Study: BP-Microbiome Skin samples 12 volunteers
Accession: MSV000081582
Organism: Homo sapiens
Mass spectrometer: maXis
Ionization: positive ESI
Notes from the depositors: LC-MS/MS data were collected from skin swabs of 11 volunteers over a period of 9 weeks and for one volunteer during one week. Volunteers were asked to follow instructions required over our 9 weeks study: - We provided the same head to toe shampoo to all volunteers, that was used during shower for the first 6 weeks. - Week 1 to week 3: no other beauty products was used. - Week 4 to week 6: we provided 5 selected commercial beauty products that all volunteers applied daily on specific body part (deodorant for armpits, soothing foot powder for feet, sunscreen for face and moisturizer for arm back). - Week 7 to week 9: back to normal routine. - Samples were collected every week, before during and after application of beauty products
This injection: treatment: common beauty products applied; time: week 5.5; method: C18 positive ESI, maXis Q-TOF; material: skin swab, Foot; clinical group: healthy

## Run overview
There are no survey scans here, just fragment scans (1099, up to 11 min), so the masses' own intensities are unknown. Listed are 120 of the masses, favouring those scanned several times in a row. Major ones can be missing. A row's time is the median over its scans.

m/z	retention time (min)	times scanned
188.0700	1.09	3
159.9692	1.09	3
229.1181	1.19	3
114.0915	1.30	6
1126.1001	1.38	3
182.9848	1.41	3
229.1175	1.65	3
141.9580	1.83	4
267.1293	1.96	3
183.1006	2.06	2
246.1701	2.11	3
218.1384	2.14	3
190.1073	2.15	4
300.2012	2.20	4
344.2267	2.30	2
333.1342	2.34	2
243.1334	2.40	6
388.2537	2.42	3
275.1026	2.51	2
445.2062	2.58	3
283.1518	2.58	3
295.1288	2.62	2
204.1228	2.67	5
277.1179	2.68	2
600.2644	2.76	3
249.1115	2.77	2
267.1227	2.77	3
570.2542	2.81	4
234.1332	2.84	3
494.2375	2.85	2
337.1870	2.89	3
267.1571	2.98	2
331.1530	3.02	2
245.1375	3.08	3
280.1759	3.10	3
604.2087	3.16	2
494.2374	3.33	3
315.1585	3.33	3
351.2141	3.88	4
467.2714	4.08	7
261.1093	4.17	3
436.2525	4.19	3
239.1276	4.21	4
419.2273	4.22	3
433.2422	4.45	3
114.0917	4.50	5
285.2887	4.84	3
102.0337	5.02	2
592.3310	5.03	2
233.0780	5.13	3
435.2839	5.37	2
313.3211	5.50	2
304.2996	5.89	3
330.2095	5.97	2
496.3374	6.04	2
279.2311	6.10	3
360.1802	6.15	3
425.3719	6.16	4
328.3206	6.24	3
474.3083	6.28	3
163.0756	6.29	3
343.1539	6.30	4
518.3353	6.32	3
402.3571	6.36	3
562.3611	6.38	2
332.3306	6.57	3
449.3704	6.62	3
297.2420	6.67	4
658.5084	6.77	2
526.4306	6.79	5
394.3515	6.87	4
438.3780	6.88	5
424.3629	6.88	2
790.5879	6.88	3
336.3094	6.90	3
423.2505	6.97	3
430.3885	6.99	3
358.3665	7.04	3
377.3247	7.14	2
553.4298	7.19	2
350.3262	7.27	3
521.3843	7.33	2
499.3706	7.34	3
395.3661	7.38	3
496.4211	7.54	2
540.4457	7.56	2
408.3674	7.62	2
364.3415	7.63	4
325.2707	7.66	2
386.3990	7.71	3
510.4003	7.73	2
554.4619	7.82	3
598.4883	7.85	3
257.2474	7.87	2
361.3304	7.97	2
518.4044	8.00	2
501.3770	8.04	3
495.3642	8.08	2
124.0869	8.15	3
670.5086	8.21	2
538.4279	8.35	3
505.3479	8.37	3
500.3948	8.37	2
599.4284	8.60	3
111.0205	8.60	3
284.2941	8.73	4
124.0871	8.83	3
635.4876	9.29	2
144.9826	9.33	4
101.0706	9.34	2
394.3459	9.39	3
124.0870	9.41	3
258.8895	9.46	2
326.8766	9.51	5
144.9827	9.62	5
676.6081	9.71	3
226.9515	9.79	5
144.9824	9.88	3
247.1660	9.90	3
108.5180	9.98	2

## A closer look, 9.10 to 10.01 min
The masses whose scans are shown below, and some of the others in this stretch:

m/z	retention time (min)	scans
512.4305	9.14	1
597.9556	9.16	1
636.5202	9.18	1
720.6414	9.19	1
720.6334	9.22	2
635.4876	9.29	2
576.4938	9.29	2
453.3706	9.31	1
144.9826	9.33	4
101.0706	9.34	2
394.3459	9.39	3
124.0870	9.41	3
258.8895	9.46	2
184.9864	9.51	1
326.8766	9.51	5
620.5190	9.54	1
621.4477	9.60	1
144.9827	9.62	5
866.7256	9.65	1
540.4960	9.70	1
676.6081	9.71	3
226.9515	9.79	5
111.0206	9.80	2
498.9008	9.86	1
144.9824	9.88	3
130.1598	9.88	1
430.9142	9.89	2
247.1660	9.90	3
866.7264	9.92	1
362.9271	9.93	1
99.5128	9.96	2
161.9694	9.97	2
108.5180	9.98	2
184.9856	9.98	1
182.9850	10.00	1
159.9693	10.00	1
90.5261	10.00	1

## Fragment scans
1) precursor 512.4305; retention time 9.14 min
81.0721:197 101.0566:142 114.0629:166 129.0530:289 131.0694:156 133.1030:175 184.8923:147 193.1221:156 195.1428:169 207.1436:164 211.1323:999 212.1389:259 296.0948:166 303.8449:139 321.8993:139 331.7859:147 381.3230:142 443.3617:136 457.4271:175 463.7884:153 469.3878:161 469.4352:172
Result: Formula candidates: C30H58NO5+, score 0.38. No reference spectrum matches.

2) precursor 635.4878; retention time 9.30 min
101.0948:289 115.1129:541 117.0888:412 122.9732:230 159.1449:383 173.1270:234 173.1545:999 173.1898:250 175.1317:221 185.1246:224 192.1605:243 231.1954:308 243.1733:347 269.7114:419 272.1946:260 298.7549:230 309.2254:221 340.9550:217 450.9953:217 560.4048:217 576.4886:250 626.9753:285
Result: Low-mass fragments fit 173.1898 C11H25O+, 115.1129 C7H15O+. No confident formula. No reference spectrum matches.

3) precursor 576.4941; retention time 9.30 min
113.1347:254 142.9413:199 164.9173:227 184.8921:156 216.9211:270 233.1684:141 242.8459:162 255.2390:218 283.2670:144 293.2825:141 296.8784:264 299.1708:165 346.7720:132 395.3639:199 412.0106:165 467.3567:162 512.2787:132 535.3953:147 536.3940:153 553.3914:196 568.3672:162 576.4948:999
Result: Tentative composition C34H67NNaO4+. Another ion of the same compound would help confirm this. Some main peaks are unassigned, so the spectrum may be mixed.

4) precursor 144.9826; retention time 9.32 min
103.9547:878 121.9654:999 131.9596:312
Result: Likely inorganic or metal-containing ion.

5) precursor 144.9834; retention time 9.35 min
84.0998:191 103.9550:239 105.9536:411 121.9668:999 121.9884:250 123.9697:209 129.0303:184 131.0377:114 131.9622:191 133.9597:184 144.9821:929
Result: Tentative composition C5H2N2NaS+. This scan alone may not settle the call. Some main peaks are unassigned, so the spectrum may be mixed.

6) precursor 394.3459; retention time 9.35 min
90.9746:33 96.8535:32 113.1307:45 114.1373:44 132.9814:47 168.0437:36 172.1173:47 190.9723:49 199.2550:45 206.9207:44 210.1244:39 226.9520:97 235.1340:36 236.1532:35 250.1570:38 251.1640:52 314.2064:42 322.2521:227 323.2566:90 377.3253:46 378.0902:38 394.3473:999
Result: Tentative composition C28H44N+.

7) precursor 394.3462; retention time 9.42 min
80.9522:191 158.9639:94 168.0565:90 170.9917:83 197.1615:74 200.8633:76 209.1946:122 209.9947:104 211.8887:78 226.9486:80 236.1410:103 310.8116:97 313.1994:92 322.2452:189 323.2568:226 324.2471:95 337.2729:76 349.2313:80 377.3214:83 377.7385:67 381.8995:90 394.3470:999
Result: Ion formula C28H44N+; adduct and structure open. This scan alone may not settle the call.

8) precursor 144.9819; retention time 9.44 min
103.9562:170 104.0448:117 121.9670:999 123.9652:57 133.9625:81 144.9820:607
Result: Tentative composition C5H2N2NaS+. This scan alone may not settle the call. Some main peaks are unassigned, so the spectrum may be mixed.

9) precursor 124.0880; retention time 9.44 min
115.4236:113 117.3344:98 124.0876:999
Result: Tentative composition C6H10N3+. This scan alone may not settle the call.

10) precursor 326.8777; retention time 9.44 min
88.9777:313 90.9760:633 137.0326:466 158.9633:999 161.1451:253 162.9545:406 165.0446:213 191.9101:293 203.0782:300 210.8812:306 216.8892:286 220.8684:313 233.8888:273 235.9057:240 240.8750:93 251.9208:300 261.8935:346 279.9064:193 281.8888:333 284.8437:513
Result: Likely inorganic or metal-containing ion. This scan alone may not settle the call.

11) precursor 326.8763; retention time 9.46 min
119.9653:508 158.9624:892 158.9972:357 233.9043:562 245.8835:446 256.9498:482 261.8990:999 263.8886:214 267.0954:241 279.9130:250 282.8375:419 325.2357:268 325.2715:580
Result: Likely inorganic or metal-containing ion. This scan alone may not settle the call.

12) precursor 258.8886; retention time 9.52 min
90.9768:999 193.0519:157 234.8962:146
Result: Likely inorganic or metal-containing ion. This scan alone may not settle the call.

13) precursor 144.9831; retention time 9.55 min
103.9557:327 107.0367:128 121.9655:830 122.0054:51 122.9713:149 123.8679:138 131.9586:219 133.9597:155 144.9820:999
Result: Tentative composition C5H2N2NaS+. This scan alone may not settle the call. Some main peaks are unassigned, so the spectrum may be mixed.

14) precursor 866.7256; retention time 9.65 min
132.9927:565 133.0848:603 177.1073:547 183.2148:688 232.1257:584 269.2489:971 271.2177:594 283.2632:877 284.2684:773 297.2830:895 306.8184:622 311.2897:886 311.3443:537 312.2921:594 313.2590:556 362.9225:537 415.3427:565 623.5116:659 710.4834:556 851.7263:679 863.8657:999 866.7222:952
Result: Tentative composition C55H96NO6+. Some main peaks are unassigned, so the spectrum may be mixed.

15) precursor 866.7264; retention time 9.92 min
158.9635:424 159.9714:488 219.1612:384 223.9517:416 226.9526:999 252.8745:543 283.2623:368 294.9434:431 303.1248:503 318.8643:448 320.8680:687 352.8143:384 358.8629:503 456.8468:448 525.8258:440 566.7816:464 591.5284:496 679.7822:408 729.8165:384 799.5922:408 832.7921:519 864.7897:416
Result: Tentative composition C55H96NO6+. Some main peaks are unassigned, so the spectrum may be mixed.

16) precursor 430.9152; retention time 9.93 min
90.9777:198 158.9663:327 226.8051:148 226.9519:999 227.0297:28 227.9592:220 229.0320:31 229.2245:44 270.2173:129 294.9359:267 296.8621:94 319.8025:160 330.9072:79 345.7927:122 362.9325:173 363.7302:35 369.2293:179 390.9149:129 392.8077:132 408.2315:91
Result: Likely salt cluster ion. This scan alone may not settle the call.

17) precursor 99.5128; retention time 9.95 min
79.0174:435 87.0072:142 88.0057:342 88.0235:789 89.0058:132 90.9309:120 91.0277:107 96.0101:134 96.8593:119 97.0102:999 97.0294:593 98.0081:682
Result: No confident formula. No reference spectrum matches.

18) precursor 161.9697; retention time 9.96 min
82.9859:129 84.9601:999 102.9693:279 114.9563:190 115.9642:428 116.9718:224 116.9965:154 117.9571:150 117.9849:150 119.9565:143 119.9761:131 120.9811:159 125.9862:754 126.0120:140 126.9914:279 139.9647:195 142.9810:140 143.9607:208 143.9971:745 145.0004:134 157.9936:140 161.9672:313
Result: Likely inorganic or metal-containing ion.

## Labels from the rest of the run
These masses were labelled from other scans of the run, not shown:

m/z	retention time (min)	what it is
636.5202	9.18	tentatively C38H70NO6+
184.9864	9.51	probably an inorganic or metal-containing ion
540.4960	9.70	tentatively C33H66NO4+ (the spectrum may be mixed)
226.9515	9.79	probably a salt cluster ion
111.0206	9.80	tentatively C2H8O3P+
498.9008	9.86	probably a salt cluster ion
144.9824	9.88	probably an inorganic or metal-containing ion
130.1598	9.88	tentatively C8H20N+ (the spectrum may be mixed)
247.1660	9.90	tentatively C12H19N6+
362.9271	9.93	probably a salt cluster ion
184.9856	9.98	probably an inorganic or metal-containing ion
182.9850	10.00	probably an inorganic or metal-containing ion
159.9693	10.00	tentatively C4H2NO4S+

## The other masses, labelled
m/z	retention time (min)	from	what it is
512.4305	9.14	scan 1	not assigned
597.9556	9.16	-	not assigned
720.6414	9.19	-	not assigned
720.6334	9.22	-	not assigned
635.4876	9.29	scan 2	not assigned
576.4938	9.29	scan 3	tentatively C34H67NNaO4+ (the spectrum may be mixed)
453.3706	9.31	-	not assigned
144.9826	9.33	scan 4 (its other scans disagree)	probably an inorganic or metal-containing ion
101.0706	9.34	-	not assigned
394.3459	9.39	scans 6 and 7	tentatively C28H44N+
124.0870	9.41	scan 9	tentatively C6H10N3+
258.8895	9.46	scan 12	probably an inorganic or metal-containing ion
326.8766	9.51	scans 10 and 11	probably an inorganic or metal-containing ion
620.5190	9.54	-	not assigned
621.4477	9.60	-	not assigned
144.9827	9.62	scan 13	tentatively C5H2N2NaS+ (the spectrum may be mixed)
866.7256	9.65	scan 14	tentatively C55H96NO6+ (the spectrum may be mixed)
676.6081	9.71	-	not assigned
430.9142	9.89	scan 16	probably a salt cluster ion
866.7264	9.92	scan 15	tentatively C55H96NO6+ (the spectrum may be mixed)
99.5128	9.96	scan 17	not assigned
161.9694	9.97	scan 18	probably an inorganic or metal-containing ion
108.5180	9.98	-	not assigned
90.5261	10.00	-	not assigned